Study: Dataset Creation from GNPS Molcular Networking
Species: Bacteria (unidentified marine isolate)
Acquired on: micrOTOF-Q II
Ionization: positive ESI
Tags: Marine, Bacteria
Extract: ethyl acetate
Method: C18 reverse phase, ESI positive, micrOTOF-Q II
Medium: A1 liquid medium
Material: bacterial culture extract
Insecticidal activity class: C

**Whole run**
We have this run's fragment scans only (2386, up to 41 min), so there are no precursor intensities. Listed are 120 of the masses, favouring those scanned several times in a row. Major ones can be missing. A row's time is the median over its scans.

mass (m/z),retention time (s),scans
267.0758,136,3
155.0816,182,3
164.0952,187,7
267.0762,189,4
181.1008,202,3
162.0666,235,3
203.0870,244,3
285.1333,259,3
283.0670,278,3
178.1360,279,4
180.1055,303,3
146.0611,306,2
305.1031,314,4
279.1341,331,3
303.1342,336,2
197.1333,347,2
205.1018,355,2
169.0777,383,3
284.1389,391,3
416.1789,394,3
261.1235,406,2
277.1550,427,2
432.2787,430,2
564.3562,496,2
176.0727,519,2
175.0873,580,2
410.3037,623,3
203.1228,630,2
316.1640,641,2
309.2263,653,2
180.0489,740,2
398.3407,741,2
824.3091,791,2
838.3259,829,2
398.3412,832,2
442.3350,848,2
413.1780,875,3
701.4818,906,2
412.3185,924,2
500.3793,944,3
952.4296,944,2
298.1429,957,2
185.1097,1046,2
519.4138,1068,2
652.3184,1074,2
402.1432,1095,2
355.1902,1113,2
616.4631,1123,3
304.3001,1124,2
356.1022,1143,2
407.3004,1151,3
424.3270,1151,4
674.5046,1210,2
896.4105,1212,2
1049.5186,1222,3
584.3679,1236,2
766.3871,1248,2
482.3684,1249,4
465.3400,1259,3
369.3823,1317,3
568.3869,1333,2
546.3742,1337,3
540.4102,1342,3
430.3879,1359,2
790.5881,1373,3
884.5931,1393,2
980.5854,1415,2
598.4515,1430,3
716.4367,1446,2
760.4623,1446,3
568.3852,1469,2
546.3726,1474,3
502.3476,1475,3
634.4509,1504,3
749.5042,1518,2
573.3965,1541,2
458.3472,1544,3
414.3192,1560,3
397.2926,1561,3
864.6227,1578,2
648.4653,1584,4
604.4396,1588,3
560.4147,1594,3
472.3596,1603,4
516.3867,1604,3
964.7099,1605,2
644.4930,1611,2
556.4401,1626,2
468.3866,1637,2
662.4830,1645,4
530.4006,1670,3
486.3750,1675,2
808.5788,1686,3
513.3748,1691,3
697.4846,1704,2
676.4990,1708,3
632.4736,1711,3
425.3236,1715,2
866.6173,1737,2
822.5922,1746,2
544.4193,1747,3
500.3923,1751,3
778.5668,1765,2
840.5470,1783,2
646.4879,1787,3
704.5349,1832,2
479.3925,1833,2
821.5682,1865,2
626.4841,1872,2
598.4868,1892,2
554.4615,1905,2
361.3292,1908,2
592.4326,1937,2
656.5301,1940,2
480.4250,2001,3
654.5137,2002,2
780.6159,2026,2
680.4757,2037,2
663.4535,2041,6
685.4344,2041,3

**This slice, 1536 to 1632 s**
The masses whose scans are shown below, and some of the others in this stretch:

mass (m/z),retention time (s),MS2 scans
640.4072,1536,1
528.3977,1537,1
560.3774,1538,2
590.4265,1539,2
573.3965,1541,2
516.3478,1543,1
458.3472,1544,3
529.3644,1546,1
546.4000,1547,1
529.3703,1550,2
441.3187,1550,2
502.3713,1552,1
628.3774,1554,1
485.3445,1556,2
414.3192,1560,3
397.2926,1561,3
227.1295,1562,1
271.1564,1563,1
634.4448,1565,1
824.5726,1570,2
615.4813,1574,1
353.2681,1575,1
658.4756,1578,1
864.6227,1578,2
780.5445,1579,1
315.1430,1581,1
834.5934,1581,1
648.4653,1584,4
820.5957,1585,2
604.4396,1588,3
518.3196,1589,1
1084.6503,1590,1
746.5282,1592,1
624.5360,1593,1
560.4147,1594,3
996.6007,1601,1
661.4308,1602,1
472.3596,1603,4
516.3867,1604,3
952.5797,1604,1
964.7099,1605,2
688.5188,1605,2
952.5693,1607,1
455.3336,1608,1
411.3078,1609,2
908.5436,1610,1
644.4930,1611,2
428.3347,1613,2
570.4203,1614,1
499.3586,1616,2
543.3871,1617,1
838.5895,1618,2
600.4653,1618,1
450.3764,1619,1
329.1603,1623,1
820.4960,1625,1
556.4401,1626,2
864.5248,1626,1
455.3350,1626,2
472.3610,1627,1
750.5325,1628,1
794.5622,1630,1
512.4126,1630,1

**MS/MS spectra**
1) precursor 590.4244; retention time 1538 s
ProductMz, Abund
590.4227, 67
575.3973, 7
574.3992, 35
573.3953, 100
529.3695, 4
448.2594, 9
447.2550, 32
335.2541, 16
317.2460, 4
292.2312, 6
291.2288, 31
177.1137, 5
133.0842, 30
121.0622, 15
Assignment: Best ion formula, uncertain: C31H60NO9+.
Possible structures for C31H56O9 [M+NH4]+ (probability): 0.13 CCCCCCCCCc1ccc(OCCOCCOCCOCCOCCOCCOCCOCCO)cc1; 0.07 CCCCCCC(C)(C)c1ccc(OCCOCCOCCOCCOCCOCCOCCOCCO)cc1; 0.80 something else
Annotated peaks: 291.2288 C19H31O2+; 447.2550 C22H39O9+; 529.3695 C29H53O8+ (loss of C2H7NO); 573.3953 C31H57O9+ (loss of NH3); 590.4227 C31H60NO9+ (precursor)

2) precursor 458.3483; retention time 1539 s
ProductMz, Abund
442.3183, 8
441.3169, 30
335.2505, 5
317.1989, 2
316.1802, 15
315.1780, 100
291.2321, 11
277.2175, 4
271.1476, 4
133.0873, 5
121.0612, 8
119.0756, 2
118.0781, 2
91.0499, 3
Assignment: Ion C25H48NO6+, likely [M+NH4]+ of C25H44O6; structure open.
Possible structures for C25H44O6 [M+NH4]+ (probability): 0.26 CCCCCCC(C)(C)c1ccc(OCCOCCOCCOCCOCCO)cc1; 0.11 CCCCCCCCCc1ccc(OCCOCCOCCOCCOCCO)cc1; 0.04 CCCCCC(C)(CC)c1ccc(OCCOCCOCCOCCOCCO)cc1; 0.59 something else
Annotated peaks: 315.1780 C16H27O6+; 441.3169 C25H45O6+ (loss of NH3)

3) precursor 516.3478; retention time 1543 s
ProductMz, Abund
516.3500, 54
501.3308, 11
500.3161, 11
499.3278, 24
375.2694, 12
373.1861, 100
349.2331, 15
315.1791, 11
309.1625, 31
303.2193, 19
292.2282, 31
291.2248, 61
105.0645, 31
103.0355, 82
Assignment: No annotation.

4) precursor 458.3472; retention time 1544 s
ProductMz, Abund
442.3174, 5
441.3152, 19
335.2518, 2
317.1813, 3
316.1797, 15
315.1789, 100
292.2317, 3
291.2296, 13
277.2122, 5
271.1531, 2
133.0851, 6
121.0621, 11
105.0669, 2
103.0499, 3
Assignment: Ion C25H48NO6+, likely [M+NH4]+ of C25H44O6; structure open.
Possible structures for C25H44O6 [M+NH4]+ (probability): 0.26 CCCCCCC(C)(C)c1ccc(OCCOCCOCCOCCOCCO)cc1; 0.11 CCCCCCCCCc1ccc(OCCOCCOCCOCCOCCO)cc1; 0.04 CCCCCC(C)(CC)c1ccc(OCCOCCOCCOCCOCCO)cc1; 0.59 something else
Annotated peaks: 315.1789 C16H27O6+; 441.3152 C25H45O6+ (loss of NH3)

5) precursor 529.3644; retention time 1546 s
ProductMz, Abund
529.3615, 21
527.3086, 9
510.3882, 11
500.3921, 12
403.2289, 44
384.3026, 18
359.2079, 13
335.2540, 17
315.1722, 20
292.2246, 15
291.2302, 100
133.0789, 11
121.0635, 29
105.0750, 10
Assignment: Tentative formulas, best first: C31H49N2O5+ 0.14.

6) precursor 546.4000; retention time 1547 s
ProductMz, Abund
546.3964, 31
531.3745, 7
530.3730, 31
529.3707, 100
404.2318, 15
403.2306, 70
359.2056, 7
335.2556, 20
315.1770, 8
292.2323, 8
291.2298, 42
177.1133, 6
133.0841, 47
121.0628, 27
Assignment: Ion C29H56NO8+, likely [M+NH4]+ of C29H52O8; structure open.
Possible structures for C29H52O8 [M+NH4]+ (probability): 0.08 CCCCCCC(C)(C)c1ccc(OCCOCCOCCOCCOCCOCCOCCO)cc1; 0.05 CCCCCCCCCc1ccc(OCCOCCOCCOCCOCCOCCOCCO)cc1; 0.87 something else
Annotated peaks: 121.0628 C8H9O+; 291.2298 C19H31O2+; 315.1770 C16H27O6+; 359.2056 C18H31O7+; 403.2306 C20H35O8+; 529.3707 C29H53O8+ (loss of NH3); 546.3964 C29H56NO8+ (precursor)

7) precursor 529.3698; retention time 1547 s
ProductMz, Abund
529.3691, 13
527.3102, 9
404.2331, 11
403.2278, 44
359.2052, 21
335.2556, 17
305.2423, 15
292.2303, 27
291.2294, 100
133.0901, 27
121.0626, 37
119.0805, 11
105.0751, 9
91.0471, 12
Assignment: Comes out with scan 6, and together they fit one molecule, C29H52O8, as [M+NH4]+ there and [M+H]+ here. The ion is then C29H53O8+.
Annotated peaks: 121.0626 C8H9O+; 291.2294 C19H31O2+; 335.2556 C21H35O3+; 359.2052 C18H31O7+; 403.2278 C20H35O8+; 529.3691 C29H53O8+ (precursor)

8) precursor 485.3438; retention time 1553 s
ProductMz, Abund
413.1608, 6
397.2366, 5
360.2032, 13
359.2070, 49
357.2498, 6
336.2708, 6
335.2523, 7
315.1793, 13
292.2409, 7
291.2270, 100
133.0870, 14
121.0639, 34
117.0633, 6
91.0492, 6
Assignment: Best ion formula, uncertain: C27H49O7+. This ion alone may not settle the call.
Annotated peaks: 121.0639 C8H9O+; 291.2270 C19H31O2+; 315.1793 C16H27O6+; 359.2070 C18H31O7+

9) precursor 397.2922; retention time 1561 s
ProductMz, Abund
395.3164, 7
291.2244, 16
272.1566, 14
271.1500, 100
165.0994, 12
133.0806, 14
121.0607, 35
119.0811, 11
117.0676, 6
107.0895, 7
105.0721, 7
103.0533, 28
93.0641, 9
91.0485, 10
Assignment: Best ion formula, uncertain: C23H41O5+. This ion alone may not settle the call.
Annotated peaks: 103.0533 C8H7+; 117.0676 C9H9+; 271.1500 C14H23O5+

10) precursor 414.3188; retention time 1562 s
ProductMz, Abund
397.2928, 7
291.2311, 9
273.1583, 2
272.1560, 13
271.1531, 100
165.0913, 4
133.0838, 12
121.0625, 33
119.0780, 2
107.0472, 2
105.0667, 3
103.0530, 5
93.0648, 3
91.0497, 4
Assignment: Tentatively CCCCCCC(C)(C)c1ccc(OCCOCCOCCOCCO)cc1 or a related isomer (C23H40O5, [M+NH4]+).
Possible structures for C23H40O5 [M+NH4]+ (probability): 0.41 CCCCCCC(C)(C)c1ccc(OCCOCCOCCOCCO)cc1; 0.59 something else
Annotated peaks: 103.0530 C8H7+; 121.0625 C8H9O+; 271.1531 C14H23O5+; 397.2928 C23H41O5+ (loss of NH3)

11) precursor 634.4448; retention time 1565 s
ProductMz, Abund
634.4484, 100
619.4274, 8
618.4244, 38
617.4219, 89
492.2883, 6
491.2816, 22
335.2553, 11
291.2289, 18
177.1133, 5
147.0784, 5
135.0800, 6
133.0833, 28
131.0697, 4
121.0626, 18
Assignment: Composition C33H64NO10+; not identified further.
Annotated peaks: 121.0626 C8H9O+; 131.0697 C6H11O3+; 135.0800 C9H11O+; 147.0784 C10H11O+; 291.2289 C19H31O2+; 335.2553 C21H35O3+; 491.2816 C24H43O10+; 617.4219 C33H61O10+ (loss of NH3); 634.4484 C33H64NO10+ (precursor)

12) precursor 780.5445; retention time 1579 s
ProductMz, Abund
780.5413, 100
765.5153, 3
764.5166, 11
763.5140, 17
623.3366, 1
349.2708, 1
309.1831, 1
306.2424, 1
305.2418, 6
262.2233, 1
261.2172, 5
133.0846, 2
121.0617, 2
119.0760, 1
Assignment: Composition C40H78NO13+; not identified further.
Annotated peaks: 133.0846 C6H13O3+; 261.2172 C18H29O+; 309.1831 C21H25O2+; 349.2708 C22H37O3+; 763.5140 C40H75O13+ (loss of NH3); 764.5166 C39H74NO13+ (loss of CH4); 780.5413 C40H78NO13+ (precursor)

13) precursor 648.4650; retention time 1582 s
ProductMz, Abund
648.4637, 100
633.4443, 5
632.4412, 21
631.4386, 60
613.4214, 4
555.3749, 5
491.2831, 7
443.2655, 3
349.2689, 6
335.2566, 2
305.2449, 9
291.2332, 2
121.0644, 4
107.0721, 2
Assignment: Composition C34H66NO10+; not identified further.
Annotated peaks: 121.0644 C8H9O+; 291.2332 C19H31O2+; 305.2449 C20H33O2+; 349.2689 C22H37O3+; 491.2831 C24H43O10+; 613.4214 C34H61O9+ (loss of H2O + NH3); 631.4386 C34H63O10+ (loss of NH3)

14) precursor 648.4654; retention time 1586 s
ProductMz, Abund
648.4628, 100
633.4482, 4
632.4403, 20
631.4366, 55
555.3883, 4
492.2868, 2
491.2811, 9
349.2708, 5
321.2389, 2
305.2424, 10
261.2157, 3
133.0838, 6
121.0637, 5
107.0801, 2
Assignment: Composition C34H66NO10+; not identified further.
Annotated peaks: 121.0637 C8H9O+; 305.2424 C20H33O2+; 349.2708 C22H37O3+; 491.2811 C24H43O10+; 555.3883 C31H55O8+; 631.4366 C34H63O10+ (loss of NH3); 648.4628 C34H66NO10+ (precursor)

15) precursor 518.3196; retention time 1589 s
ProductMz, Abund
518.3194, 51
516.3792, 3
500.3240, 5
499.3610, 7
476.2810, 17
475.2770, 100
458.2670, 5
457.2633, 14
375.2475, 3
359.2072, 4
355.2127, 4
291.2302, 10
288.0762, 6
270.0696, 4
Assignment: Likely the lipid LPE 19:0 (C24H50NO7P, [M+Na]+).
Annotated peaks: 291.2302 C17H32NaO2+; 457.2633 C22H43NaO6P+ (loss of C2H7NO); 475.2770 C22H45NaO7P+ (loss of C2H5N); 518.3194 C24H50NNaO7P+ (precursor)

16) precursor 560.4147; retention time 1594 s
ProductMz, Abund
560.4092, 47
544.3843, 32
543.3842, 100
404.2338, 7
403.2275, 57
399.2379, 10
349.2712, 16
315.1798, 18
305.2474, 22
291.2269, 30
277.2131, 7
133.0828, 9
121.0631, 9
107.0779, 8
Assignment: Composition C30H58NO8+; not identified further.
Annotated peaks: 121.0631 C8H9O+; 277.2131 C18H29O2+; 305.2474 C20H33O2+; 315.1798 C16H27O6+; 403.2275 C20H35O8+; 543.3842 C30H55O8+ (loss of NH3); 544.3843 C29H54NO8+ (loss of CH4); 560.4092 C30H58NO8+ (precursor)

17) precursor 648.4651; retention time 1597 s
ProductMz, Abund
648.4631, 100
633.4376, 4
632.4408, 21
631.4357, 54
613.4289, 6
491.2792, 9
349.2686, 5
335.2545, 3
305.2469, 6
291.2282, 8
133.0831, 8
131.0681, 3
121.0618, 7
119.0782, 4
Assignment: Composition C34H66NO10+; not identified further.
Annotated peaks: 131.0681 C6H11O3+; 291.2282 C19H31O2+; 305.2469 C20H33O2+; 335.2545 C21H35O3+; 349.2686 C22H37O3+; 491.2792 C24H43O10+; 613.4289 C34H61O9+ (loss of H2O + NH3); 631.4357 C34H63O10+ (loss of NH3); 648.4631 C34H66NO10+ (precursor)

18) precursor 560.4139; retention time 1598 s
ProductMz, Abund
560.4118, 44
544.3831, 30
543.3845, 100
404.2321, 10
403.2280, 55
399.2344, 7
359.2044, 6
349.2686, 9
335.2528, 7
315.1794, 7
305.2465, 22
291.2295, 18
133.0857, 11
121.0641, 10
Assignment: Composition C30H58NO8+; not identified further.
Annotated peaks: 121.0641 C8H9O+; 291.2295 C19H31O2+; 305.2465 C20H33O2+; 315.1794 C16H27O6+; 359.2044 C18H31O7+; 403.2280 C20H35O8+; 543.3845 C30H55O8+ (loss of NH3); 544.3831 C29H54NO8+ (loss of CH4); 560.4118 C30H58NO8+ (precursor)

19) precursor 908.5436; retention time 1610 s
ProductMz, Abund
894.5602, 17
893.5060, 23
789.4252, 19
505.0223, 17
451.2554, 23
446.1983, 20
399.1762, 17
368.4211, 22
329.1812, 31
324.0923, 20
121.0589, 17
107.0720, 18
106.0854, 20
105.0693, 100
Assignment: Low-mass fragments fit 106.0854 C4H12NO2+.

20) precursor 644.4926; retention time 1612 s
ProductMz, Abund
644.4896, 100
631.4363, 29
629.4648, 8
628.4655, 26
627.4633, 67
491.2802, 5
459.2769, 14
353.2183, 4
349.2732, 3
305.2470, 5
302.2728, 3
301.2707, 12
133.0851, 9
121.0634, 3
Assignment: Best ion formula, uncertain: C32H70NO11+.
Annotated peaks: 121.0634 C8H9O+; 133.0851 C6H13O3+; 301.2707 C18H37O3+; 305.2470 C20H33O2+; 349.2732 C22H37O3+; 459.2769 C20H43O11+; 627.4633 C32H67O11+ (loss of NH3); 644.4896 C32H70NO11+ (precursor)

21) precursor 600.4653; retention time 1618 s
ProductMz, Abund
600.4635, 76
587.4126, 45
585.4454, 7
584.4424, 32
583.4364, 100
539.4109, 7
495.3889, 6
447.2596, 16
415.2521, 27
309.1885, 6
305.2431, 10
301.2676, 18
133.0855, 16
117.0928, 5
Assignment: [M+NH4]+ of C30H62O10; probably Polidocanol, CCCCCCCCCCCCOCCOCCOCCOCCOCCOCCOCCOCCOCCO or a near isomer. Likely class: Organooxygen compounds.
Annotated peaks: 133.0855 C6H13O3+; 305.2431 C20H33O2+; 309.1885 C14H29O7+; 415.2521 C18H39O10+; 495.3889 C26H55O8+; 539.4109 C28H59O9+ (loss of C2H7NO); 583.4364 C30H63O10+ (loss of NH3); 600.4635 C30H66NO10+ (precursor)

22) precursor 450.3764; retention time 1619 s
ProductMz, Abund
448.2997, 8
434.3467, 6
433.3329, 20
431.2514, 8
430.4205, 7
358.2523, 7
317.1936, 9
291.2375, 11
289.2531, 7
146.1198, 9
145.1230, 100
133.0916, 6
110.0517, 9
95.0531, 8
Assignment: Tentative formulas, best first: C24H52NO6+ 0.09.

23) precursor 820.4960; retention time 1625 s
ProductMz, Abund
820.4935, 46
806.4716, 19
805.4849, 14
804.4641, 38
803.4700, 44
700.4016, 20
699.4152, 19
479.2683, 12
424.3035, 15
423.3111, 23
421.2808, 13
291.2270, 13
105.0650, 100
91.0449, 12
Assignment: Losses from the precursor: NH3 to 803.4700.

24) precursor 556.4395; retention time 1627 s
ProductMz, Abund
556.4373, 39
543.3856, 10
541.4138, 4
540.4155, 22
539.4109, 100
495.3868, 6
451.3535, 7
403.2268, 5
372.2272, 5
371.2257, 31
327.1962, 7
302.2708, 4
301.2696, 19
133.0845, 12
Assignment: Tentatively Octaethylene glycol monododecyl ether, CCCCCCCCCCCCOCCOCCOCCOCCOCCOCCOCCOCCO or a related isomer (C28H58O9, [M+NH4]+). Likely class: Organooxygen compounds.
Annotated peaks: 133.0845 C6H13O3+; 301.2696 C18H37O3+; 327.1962 C14H31O8+; 371.2257 C16H35O9+; 495.3868 C26H55O8+ (loss of C2H7NO); 539.4109 C28H59O9+ (loss of NH3); 556.4373 C28H62NO9+ (precursor)

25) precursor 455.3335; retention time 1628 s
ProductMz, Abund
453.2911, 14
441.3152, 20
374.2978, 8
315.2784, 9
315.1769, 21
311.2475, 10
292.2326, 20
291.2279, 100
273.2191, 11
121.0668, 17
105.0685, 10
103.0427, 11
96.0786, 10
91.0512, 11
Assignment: Best ion formula, uncertain: C26H47O6+. This ion alone may not settle the call.
Annotated peaks: 105.0685 C8H9+; 291.2279 C19H31O2+; 315.1769 C16H27O6+; 441.3152 C25H45O6+ (loss of CH2)

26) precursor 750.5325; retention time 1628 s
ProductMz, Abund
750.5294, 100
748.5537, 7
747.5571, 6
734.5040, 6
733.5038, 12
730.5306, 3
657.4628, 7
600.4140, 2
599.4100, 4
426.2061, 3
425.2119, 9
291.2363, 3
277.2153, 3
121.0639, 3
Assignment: Losses from the precursor: NH3 to 733.5038.

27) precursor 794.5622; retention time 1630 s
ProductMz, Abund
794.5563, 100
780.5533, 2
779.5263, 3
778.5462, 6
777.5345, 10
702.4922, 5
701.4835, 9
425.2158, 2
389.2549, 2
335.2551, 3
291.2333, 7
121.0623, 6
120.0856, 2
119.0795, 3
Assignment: Losses from the precursor: NH3 to 777.5345. Low-mass fragments fit 119.0795 C4H11N2O2+.

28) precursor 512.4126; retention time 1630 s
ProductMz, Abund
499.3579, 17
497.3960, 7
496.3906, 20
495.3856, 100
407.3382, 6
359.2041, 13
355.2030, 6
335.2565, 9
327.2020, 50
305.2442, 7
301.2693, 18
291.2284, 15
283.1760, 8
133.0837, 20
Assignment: Tentatively Dodecylheptaglycol, CCCCCCCCCCCCOCCOCCOCCOCCOCCOCCOCCO or a related isomer (C26H54O8, [M+NH4]+). Likely class: Organooxygen compounds.
Annotated peaks: 133.0837 C6H13O3+; 283.1760 C12H27O7+; 327.2020 C14H31O8+; 495.3856 C26H55O8+ (loss of NH3)

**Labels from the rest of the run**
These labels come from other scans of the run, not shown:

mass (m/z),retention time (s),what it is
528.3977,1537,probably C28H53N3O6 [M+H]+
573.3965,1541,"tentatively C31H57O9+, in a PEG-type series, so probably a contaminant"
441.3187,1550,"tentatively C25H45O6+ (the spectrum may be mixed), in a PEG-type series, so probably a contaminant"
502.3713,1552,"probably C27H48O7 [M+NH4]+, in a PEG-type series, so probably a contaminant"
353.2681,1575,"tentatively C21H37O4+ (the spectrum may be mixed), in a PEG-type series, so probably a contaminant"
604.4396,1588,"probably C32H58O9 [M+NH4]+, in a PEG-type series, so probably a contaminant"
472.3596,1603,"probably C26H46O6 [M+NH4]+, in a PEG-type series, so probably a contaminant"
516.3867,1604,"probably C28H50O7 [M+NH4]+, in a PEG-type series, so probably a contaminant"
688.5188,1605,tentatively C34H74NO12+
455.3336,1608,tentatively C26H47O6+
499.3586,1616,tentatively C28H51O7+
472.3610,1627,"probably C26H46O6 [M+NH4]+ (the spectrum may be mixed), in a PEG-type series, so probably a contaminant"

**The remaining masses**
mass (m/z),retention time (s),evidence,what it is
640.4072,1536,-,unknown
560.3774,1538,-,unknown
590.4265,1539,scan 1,"tentatively C31H60NO9+, in a PEG-type series, so probably a contaminant"
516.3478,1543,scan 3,unknown
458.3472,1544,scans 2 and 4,"probably C25H44O6 [M+NH4]+, in a PEG-type series, so probably a contaminant"
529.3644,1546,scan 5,unknown
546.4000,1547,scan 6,"probably C29H52O8 [M+NH4]+, in a PEG-type series, so probably a contaminant"
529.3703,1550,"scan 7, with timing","probably [M+H]+ of the molecule that gives 546.4000 (C29H52O8), in a PEG-type series, so probably a contaminant"
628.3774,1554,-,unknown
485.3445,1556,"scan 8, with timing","probably [M+H]+ of the molecule that gives 502.3713 (C27H48O7), in a PEG-type series, so probably a contaminant"
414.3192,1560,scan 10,"tentatively CCCCCCC(C)(C)c1ccc(OCCOCCOCCOCCO)cc1 or an isomer, C23H40O5 [M+NH4]+, usually a lab contaminant"
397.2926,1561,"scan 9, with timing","probably [M+H]+ of the molecule that gives 414.3192 (tentatively CCCCCCC(C)(C)c1ccc(OCCOCCOCCOCCO)cc1 or an isomer), usually a lab contaminant"
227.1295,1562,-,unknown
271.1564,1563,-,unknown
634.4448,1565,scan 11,C33H64NO10+
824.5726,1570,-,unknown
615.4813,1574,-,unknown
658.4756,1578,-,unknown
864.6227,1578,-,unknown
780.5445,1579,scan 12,C40H78NO13+
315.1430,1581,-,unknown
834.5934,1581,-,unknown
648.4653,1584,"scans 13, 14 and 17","C34H66NO10+, in a PEG-type series, so probably a contaminant"
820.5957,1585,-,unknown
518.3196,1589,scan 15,"likely LPE 19:0, C24H50NO7P [M+Na]+"
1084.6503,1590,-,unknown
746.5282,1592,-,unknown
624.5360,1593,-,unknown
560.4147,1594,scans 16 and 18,"C30H58NO8+, in a PEG-type series, so probably a contaminant"
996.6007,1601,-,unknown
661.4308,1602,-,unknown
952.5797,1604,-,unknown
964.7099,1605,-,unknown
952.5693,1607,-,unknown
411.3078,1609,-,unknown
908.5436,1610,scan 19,unknown
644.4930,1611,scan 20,tentatively C32H70NO11+
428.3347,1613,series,"likely an ethoxylated polymer, one of a series 44.026 Da apart in neutral mass"
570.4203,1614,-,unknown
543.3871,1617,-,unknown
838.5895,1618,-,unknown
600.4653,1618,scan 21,"likely Polidocanol or an isomer, C30H62O10 [M+NH4]+, usually a lab contaminant"
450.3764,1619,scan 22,unknown
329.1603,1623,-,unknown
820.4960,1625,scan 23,unknown
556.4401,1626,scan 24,"tentatively Octaethylene glycol monododecyl ether or an isomer, C28H58O9 [M+NH4]+, usually a lab contaminant"
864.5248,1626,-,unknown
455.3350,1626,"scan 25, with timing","probably [M+H]+ of the molecule that gives 472.3610 (C26H46O6), in a PEG-type series, so probably a contaminant"
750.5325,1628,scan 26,unknown
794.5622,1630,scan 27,unknown
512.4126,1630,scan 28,"tentatively Dodecylheptaglycol or an isomer, C26H54O8 [M+NH4]+, usually a lab contaminant"

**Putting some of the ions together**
- At 1547 s, 2 masses probably come from one molecule, C29H52O8, in a PEG-type series, so probably a contaminant: 546.4000 [M+NH4]+ and 529.3703 [M+H]+.
- At 1552 s, 2 masses probably come from one molecule, C27H48O7, in a PEG-type series, so probably a contaminant: 502.3713 [M+NH4]+ and 485.3445 [M+H]+.
- At 1560 s, 2 masses probably come from one molecule, tentatively CCCCCCC(C)(C)c1ccc(OCCOCCOCCOCCO)cc1 or an isomer (C23H40O5), usually a lab contaminant: 414.3192 [M+NH4]+ and 397.2926 [M+H]+.
- At 1627 s, 2 masses probably come from one molecule, C26H46O6, in a PEG-type series, so probably a contaminant: 472.3610 [M+NH4]+ and 455.3350 [M+H]+.